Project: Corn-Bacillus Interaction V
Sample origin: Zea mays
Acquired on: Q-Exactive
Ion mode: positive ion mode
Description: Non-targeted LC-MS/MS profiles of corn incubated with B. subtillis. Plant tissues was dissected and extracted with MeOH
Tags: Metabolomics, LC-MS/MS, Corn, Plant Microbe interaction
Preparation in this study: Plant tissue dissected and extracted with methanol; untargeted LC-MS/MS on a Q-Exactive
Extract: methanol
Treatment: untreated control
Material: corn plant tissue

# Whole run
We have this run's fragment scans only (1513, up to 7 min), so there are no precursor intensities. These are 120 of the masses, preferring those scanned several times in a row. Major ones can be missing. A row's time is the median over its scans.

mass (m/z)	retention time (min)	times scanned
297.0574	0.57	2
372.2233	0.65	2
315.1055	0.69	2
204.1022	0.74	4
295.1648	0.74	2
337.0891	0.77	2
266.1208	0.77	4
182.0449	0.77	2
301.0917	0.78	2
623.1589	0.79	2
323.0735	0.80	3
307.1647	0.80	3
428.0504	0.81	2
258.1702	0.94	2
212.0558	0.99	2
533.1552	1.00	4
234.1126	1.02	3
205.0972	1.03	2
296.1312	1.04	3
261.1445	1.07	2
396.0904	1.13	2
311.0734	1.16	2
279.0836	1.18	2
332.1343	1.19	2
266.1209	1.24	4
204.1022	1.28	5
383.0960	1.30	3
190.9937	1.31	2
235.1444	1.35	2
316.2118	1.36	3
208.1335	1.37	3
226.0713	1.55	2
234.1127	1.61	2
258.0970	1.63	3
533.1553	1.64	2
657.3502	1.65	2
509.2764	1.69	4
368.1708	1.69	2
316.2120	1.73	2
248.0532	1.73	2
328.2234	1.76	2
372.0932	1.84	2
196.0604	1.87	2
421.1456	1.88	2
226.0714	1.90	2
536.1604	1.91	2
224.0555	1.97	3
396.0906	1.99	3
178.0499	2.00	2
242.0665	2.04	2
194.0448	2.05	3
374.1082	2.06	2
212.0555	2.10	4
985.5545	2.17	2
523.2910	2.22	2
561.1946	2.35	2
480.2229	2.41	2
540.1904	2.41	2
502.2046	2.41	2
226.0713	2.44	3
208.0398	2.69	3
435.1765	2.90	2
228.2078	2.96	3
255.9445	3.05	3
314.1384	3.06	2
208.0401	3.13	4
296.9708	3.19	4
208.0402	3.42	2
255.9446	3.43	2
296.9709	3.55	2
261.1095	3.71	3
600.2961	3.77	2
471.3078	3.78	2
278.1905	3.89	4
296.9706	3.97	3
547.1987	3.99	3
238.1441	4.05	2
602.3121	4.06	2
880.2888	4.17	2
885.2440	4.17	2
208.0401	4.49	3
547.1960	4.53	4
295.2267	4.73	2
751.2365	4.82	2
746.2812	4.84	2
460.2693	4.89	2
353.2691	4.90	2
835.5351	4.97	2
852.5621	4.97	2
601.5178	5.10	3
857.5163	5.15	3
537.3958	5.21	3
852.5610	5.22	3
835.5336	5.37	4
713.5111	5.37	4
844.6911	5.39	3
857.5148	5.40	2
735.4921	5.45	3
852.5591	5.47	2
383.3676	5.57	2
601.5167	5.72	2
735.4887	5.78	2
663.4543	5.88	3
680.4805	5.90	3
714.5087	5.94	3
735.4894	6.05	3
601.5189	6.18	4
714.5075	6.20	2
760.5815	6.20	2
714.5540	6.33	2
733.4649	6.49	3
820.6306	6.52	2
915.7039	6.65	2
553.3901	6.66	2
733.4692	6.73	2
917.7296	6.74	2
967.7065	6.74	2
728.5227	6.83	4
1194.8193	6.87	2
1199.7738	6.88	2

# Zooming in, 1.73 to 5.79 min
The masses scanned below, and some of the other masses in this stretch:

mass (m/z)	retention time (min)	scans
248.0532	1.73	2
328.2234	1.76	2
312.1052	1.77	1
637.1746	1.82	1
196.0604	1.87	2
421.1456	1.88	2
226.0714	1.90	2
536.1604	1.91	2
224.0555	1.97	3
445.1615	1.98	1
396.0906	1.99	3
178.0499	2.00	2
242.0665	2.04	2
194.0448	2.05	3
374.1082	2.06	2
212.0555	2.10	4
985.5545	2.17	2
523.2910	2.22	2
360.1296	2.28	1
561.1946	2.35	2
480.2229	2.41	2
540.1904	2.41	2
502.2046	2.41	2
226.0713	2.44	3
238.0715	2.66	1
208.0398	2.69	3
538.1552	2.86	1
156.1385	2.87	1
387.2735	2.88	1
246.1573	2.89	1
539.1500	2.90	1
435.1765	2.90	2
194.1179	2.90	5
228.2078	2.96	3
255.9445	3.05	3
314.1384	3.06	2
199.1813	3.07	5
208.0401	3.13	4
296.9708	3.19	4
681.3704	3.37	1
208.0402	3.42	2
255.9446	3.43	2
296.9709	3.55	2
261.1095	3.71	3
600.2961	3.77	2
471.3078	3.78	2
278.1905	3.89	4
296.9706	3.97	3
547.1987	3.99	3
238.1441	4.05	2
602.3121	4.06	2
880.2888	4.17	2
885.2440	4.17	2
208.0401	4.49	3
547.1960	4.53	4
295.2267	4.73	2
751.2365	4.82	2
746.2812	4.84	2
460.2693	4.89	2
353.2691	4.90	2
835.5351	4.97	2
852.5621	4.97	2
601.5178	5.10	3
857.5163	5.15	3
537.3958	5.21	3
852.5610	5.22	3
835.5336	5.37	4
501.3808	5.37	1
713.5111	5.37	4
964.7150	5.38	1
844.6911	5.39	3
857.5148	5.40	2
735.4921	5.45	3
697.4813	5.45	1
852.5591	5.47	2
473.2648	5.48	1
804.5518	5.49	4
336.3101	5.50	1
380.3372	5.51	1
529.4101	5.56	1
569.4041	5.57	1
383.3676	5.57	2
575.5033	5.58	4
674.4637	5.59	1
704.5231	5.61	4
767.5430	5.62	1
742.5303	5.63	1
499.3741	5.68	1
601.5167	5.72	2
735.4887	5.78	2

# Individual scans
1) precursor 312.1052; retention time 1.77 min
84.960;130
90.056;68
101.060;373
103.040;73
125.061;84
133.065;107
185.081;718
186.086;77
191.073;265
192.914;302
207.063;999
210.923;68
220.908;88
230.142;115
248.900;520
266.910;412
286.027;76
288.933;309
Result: Small ions: 103.040 C4H7O3+, 90.056 C3H8NO2+.

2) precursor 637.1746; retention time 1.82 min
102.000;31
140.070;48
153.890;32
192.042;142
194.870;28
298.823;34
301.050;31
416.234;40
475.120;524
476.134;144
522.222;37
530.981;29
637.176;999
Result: Tentative composition C27H34NaO16+. (p = 0.79)

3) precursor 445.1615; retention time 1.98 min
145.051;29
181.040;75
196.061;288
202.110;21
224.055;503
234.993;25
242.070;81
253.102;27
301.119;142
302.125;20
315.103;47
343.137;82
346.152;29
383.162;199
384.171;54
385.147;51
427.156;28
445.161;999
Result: Candidate ion formulas, none certain: C22H25N2O8+ 0.50.

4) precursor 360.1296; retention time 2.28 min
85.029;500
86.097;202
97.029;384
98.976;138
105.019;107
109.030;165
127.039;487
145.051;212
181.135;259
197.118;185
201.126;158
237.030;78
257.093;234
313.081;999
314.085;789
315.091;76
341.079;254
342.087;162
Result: Composition C15H22NO9+; not identified further. This scan alone may not settle the call. (p = 0.90)

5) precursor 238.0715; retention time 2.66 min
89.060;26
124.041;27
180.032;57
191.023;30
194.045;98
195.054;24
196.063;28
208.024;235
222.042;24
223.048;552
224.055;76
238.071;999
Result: Ion C11H12NO5+; neutral C11H11NO5, RDBE 7; structure open.

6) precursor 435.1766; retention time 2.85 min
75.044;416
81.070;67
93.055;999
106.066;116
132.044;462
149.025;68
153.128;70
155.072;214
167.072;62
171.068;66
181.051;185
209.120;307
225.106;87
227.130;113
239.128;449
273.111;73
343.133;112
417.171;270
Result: C21H27N2O8+; most likely C21H26N2O8 as [M+H]+. No structure assigned. This scan alone may not settle the call. (p = 0.81).
Chance of each structure for C21H26N2O8 [M+H]+: O=C(Nc1ccc(Cc2ccc(NC(=O)OCC(O)CO)cc2)cc1)OCC(O)CO (in silico) 0.16 | O=C(Nc1ccc(Cc2ccc(NC(=O)OC(CO)CO)cc2)cc1)OC(CO)CO 0.03 | none of these 0.81

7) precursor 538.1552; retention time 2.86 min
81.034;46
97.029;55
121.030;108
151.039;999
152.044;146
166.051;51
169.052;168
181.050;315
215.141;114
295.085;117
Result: C24H28NO13+; most likely C24H27NO13 as [M+H]+. No structure assigned. (p = 0.74).
Chance of each structure: COc1cc(C(=O)OCC2OC(Oc3c(O)c(OC)cc4ccc(=O)oc34)C(O)C(O)C2O)ccc1O as [M+NH4]+ 0.14 | COc1cc(C(=O)OCC2OC(Oc3ccc(C(=O)NCC(=O)O)cc3OC)C(O)C(O)C2O)ccc1O as [M+H]+ (in silico) 0.04 | none of these 0.82

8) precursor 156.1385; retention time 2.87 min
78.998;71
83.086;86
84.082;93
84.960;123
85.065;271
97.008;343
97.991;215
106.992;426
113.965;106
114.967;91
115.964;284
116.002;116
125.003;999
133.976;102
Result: Composition C9H18NO+; not identified further. May be an in-source fragment. Much of the strong signal is not assigned to this ion.

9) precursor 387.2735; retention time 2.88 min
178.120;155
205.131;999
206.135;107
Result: Tentative composition C20H36N4NaO2+. (p = 0.78)

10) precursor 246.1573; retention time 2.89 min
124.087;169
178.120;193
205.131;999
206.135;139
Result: Tentative composition C12H21N3NaO+. This ion alone may not settle the call. (p = 0.81)

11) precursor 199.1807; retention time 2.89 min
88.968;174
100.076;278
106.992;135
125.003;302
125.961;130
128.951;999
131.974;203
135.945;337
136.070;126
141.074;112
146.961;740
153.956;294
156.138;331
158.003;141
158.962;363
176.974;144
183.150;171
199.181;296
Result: Tentative composition C11H23N2O+. This spectrum alone may not be enough to confirm it. Much of the strong signal is not assigned to this ion.

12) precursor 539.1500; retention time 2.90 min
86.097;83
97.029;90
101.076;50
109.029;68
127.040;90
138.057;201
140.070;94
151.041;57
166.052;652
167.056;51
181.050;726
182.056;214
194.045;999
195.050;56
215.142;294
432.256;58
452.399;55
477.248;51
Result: Tentative composition C23H27N2O13+. (p = 0.64)

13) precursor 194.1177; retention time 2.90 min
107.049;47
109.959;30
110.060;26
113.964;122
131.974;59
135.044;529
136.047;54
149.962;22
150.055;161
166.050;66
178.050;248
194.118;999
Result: Peaks explained: 150.055 C8H8NO2+, 135.044 C8H7O2+, 110.060 C6H8NO+, 107.049 C7H7O+. C11H16NO2+; most likely C11H15NO2 as [M+H]+. No structure assigned. (p = 0.74)

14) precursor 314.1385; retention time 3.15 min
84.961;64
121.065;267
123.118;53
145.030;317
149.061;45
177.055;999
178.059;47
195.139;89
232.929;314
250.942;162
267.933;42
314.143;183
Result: Peaks explained: 177.055 C10H9O3+, 123.118 C9H15+, 121.065 C8H9O+. Composition C18H20NO4+; not identified further. (p = 1.00)

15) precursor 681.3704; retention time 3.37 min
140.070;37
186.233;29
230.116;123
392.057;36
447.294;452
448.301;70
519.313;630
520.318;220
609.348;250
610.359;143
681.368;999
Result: C38H46FN8O3+ fits the precursor's mass; [M+H]+ of C38H45FN8O3. Structure not assigned.

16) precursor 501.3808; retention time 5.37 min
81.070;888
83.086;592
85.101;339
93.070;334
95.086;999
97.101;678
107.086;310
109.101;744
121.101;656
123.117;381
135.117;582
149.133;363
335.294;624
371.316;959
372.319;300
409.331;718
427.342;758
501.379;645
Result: Candidate ion formulas, none certain: C28H53O7+ 0.78. The first would be C28H52O7 as [M+H]+. Small ions: 121.101 C9H13+, 109.101 C8H13+, 97.101 C7H13+, 95.086 C7H11+, 81.070 C6H9+.

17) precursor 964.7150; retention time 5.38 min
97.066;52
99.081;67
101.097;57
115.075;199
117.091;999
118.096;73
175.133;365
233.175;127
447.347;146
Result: Fragment formulas: 175.133 C9H19O3+, 117.091 C6H13O2+, 115.075 C6H11O2+. Likely CC(O)COC(C)COC(C)COC(C)COC(C)COC(C)COC(C)COC(C)COC(C)COC(C)COC(C)COC(C)COC(C)COC(C)COC(C)COC(C)CO (C48H98O17, [M+NH4]+). (p = 0.75). Class: Organooxygen compounds.
Chance of each structure for C48H98O17 [M+NH4]+: CC(O)COC(C)COC(C)COC(C)COC(C)COC(C)COC(C)COC(C)COC(C)COC(C)COC(C)COC(C)COC(C)COC(C)COC(C)COC(C)CO 0.75 | none of these 0.25

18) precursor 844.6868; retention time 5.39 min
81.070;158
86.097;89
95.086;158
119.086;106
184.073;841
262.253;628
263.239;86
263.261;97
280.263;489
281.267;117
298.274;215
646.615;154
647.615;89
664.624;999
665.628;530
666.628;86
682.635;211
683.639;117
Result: Precursor loses C6H10O5 to 682.635, C6H12O6 to 664.624. Small ions: 119.086 C9H11+, 95.086 C7H11+, 86.097 C5H12N+, 81.070 C6H9+.

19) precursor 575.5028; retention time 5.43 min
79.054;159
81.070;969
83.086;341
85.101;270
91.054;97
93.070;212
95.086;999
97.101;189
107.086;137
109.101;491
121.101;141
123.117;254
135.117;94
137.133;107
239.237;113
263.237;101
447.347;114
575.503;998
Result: Candidate ion formulas, none certain: C37H67O4+ 0.69. Assuming C37H67O4+: fragment formulas: 123.117 C9H15+, 109.101 C8H13+, 95.086 C7H11+, 85.101 C6H13+, 83.086 C6H11+, 81.070 C6H9+.

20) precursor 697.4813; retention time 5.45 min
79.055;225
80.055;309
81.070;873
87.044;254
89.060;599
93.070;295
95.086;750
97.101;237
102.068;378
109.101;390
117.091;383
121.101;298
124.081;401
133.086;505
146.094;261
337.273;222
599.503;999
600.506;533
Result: Peaks explained: 599.503 C39H67O4+, 81.070 C6H9+. C39H70O8P+; most likely C39H69O8P as [M+H]+. No structure assigned. (p = 0.99) Class: Glycerophospholipids.

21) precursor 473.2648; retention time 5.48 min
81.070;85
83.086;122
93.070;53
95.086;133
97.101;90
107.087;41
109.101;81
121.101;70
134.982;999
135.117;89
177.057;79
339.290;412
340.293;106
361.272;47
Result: Tentatively CCCCCCCCC=CCCCCCCCC(=O)OCC(O)COP(=O)(O)OC or a related isomer (C22H43O7P, [M+Na]+). (p = 0.52).
Chance of each structure for C22H43O7P [M+Na]+: CCCCCCCCC=CCCCCCCCC(=O)OCC(O)COP(=O)(O)OC 0.36 | CCCCCCCCC=CCCCCCCCC(=O)OC(CO)COP(=O)(O)OC 0.16 | none of these 0.48

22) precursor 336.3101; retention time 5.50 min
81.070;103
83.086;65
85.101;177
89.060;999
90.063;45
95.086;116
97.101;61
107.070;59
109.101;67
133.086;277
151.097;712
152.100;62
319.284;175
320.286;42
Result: Peaks explained: 319.284 C18H39O4+, 151.097 C6H15O4+, 85.101 C6H13+. Likely Triethylene Glycol Monododecyl Ether, CCCCCCCCCCCCOCCOCCOCCO or a close isomer (C18H38O4, [M+NH4]+). (p = 0.77)

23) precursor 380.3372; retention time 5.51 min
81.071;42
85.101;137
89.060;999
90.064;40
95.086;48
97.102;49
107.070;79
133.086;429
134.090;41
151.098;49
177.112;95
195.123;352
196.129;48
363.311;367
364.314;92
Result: Likely 3,6,9,12-Tetraoxatetracosan-1-ol, CCCCCCCCCCCCOCCOCCOCCOCCO or a close isomer (C20H42O5, [M+NH4]+). (p = 0.81)

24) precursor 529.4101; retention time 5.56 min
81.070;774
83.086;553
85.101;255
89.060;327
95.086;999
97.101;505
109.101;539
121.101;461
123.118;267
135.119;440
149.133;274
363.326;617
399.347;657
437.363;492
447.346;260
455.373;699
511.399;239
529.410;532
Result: Assigned ions: 455.373 C27H51O5+, 399.347 C24H47O4+, 95.086 C7H11+, 81.070 C6H9+. Tentative composition C30H57O7+. (p = 0.56)

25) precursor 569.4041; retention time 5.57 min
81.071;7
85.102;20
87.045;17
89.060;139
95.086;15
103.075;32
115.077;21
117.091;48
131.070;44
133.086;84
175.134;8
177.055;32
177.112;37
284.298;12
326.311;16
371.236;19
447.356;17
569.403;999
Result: Tentatively bis(2,3-dihydroxypropyl) tetracosanedioate, O=C(CCCCCCCCCCCCCCCCCCCCCCC(=O)OCC(O)CO)OCC(O)CO or a related isomer (C30H58O8, [M+Na]+). This ion alone may not settle the call. (p = 0.51)

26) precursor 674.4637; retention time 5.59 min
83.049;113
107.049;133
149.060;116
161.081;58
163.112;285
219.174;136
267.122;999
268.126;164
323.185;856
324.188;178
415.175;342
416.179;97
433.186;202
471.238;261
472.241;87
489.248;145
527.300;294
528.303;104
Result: Peaks explained: 323.185 C18H27O5+, 267.122 C14H19O5+, 163.112 C11H15O+. Likely CC(C)(C)c1cc(CCC(=O)OCC(CO)(CO)COC(=O)CCc2cc(C(C)(C)C)c(O)c(C(C)(C)C)c2)cc(C(C)(C)C)c1O (C39H60O8, [M+NH4]+). (p = 0.76).
Chance of each structure for C39H60O8 [M+NH4]+: CC(C)(C)c1cc(CCC(=O)OCC(CO)(CO)COC(=O)CCc2cc(C(C)(C)C)c(O)c(C(C)(C)C)c2)cc(C(C)(C)C)c1O 0.76 | none of these 0.24

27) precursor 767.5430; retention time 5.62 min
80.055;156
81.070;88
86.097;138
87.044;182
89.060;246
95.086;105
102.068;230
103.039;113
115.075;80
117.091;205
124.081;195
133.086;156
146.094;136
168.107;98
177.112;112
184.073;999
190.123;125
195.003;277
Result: Small ions: 103.039 C4H7O3+, 95.086 C7H11+, 89.060 C4H9O2+, 87.044 C4H7O2+, 86.097 C5H12N+. Possible markers: 89.060 (polyethylene glycol unit).

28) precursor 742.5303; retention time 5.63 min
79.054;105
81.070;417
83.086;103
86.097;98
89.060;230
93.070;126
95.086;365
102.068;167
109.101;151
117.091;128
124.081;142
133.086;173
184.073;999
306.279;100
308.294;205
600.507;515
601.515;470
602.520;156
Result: Tentative composition C41H75NO8P+. (p = 0.88) Class: Glycerophospholipids. The selected precursor is its M+2 isotope peak.

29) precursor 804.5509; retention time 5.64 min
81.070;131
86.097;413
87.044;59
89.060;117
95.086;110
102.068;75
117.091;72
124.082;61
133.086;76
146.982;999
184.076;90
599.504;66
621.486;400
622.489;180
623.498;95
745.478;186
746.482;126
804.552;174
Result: A weak lead: PC 36:4, C44H80NO8P, [M+Na]+. (p = 0.58)

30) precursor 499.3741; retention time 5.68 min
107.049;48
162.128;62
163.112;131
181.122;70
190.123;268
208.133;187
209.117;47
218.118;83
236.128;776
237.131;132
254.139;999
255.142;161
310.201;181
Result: Tentative composition C27H51N2O6+. (p = 0.61)

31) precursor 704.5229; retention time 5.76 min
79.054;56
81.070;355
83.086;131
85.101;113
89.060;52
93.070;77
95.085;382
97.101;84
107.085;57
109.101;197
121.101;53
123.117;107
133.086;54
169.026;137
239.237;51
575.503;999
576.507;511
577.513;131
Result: C38H75NO8P+; most likely C38H71O8P as [M+NH4]+. No structure assigned. (p = 0.97)

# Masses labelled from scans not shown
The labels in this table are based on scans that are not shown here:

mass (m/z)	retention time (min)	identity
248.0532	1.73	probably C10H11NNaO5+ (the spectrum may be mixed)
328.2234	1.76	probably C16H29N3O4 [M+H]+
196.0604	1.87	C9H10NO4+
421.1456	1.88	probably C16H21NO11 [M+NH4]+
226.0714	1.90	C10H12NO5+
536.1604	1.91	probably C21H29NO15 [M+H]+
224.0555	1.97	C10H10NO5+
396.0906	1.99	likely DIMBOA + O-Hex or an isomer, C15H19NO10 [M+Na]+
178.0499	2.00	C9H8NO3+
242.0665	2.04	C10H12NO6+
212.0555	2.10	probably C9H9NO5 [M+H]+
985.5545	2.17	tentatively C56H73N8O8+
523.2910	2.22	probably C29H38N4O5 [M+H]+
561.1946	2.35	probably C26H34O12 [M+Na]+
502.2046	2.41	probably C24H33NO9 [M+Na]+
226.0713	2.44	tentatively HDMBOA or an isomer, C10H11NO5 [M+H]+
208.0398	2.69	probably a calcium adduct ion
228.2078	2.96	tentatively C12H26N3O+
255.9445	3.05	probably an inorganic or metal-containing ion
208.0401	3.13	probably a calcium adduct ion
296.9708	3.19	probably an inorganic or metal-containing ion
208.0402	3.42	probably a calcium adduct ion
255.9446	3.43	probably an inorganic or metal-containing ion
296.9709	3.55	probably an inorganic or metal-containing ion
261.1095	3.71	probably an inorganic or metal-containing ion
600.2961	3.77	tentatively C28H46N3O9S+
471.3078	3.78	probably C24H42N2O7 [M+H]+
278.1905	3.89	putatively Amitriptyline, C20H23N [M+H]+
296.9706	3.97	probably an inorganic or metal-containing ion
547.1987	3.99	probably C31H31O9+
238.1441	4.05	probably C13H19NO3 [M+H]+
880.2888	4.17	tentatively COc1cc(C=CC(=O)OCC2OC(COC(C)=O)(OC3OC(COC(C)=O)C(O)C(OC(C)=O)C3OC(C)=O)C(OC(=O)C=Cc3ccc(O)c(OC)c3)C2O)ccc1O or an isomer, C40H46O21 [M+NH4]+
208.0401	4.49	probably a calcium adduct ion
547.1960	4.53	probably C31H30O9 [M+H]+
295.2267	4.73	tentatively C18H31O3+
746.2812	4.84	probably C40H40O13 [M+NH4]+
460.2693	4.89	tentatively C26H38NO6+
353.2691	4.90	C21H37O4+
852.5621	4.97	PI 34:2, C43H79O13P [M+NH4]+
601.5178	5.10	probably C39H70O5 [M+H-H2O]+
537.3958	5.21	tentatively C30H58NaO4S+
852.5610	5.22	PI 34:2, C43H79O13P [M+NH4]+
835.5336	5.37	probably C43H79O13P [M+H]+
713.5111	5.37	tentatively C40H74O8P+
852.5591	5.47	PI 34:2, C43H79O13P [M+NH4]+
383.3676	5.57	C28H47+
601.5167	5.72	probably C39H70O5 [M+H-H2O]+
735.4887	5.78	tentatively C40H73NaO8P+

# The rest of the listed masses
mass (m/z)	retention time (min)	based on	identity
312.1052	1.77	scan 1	no label
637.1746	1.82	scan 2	tentatively C27H34NaO16+
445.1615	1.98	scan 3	no label
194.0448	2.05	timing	probably [M+H-H2O]+ of the molecule that gives 212.0555 (C9H9NO5)
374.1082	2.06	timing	probably [M+H]+ of the molecule that gives 396.0906 (likely DIMBOA + O-Hex or an isomer)
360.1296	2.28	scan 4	probably C15H22NO9+
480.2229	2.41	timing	probably [M+H]+ of the molecule that gives 502.2046 (C24H33NO9)
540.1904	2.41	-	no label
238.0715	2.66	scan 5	C11H12NO5+
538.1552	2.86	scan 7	probably C24H27NO13 [M+H]+
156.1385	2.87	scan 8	probably C9H18NO+ (the spectrum may be mixed)
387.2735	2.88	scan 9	tentatively C20H36N4NaO2+
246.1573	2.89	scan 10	tentatively C12H21N3NaO+
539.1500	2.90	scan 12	tentatively C23H27N2O13+
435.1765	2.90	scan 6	probably C21H26N2O8 [M+H]+
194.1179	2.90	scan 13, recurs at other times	probably C11H15NO2 [M+H]+ (perhaps background, or a peak's tail)
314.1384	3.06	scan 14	C18H20NO4+
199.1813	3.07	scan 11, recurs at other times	tentatively C11H23N2O+ (the spectrum may be mixed) (perhaps background, or a peak's tail)
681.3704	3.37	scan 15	probably C38H45FN8O3 [M+H]+
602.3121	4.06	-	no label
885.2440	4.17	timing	probably [M+Na]+ of the molecule that gives 880.2888 (C40H46O21)
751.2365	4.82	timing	probably [M+Na]+ of the molecule that gives 746.2812 (C40H40O13)
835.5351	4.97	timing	probably [M+H]+ of the molecule that gives 852.5621 (PI 34:2)
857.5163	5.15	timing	probably [M+Na]+ of the molecule that gives 852.5610 (PI 34:2)
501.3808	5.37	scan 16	no label
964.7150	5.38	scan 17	likely CC(O)COC(C)COC(C)COC(C)COC(C)COC(C)COC(C)COC(C)COC(C)COC(C)COC(C)COC(C)COC(C)COC(C)COC(C)COC(C)CO, C48H98O17 [M+NH4]+, usually a lab contaminant
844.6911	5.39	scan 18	no label
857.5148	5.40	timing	probably [M+Na]+ of the molecule that gives 852.5591 (PI 34:2)
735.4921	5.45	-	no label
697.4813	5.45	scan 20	probably C39H69O8P [M+H]+
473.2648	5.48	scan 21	tentatively CCCCCCCCC=CCCCCCCCC(=O)OCC(O)COP(=O)(O)OC or an isomer, C22H43O7P [M+Na]+
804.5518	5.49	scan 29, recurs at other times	tentatively PC 36:4, C44H80NO8P [M+Na]+ (perhaps background, or a peak's tail)
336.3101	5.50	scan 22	likely Triethylene Glycol Monododecyl Ether or an isomer, C18H38O4 [M+NH4]+, usually a lab contaminant
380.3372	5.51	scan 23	likely 3,6,9,12-Tetraoxatetracosan-1-ol or an isomer, C20H42O5 [M+NH4]+, usually a lab contaminant
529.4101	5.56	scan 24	tentatively C30H57O7+
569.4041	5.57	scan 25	tentatively bis(2,3-dihydroxypropyl) tetracosanedioate or an isomer, C30H58O8 [M+Na]+
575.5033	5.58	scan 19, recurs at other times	no label (perhaps background, or a peak's tail)
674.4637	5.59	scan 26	likely CC(C)(C)c1cc(CCC(=O)OCC(CO)(CO)COC(=O)CCc2cc(C(C)(C)C)c(O)c(C(C)(C)C)c2)cc(C(C)(C)C)c1O, C39H60O8 [M+NH4]+, usually a lab contaminant
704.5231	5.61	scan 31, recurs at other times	probably C38H71O8P [M+NH4]+ (perhaps background, or a peak's tail)
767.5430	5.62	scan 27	no label
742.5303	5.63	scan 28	perhaps an isotope peak of C41H75NO8P+
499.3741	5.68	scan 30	tentatively C27H51N2O6+

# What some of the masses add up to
- At 1.99 min, 2 masses probably come from one molecule, likely DIMBOA + O-Hex or an isomer (C15H19NO10): 396.0906 [M+Na]+ and 374.1082 [M+H]+.
- At 2.10 min, 2 masses probably come from one molecule, C9H9NO5: 212.0555 [M+H]+ and 194.0448 [M+H-H2O]+.
- At 2.41 min, 2 masses probably come from one molecule, C24H33NO9: 502.2046 [M+Na]+ and 480.2229 [M+H]+.
- At 4.17 min, 2 masses probably come from one molecule, tentatively COc1cc(C=CC(=O)OCC2OC(COC(C)=O)(OC3OC(COC(C)=O)C(O)C(OC(C)=O)C3OC(C)=O)C(OC(=O)C=Cc3ccc(O)c(OC)c3)C2O)ccc1O or an isomer (C40H46O21): 880.2888 [M+NH4]+ and 885.2440 [M+Na]+.
- At 4.84 min, 2 masses probably come from one molecule, C40H40O13: 746.2812 [M+NH4]+ and 751.2365 [M+Na]+.
- At 4.97 min, 2 masses probably come from one molecule, PI 34:2 (C43H79O13P): 852.5621 [M+NH4]+ and 835.5351 [M+H]+.
- At 5.22 min, 2 masses probably come from one molecule, PI 34:2 (C43H79O13P): 852.5610 [M+NH4]+ and 857.5163 [M+Na]+.
- At 5.47 min, 2 masses probably come from one molecule, PI 34:2 (C43H79O13P): 852.5591 [M+NH4]+ and 857.5148 [M+Na]+.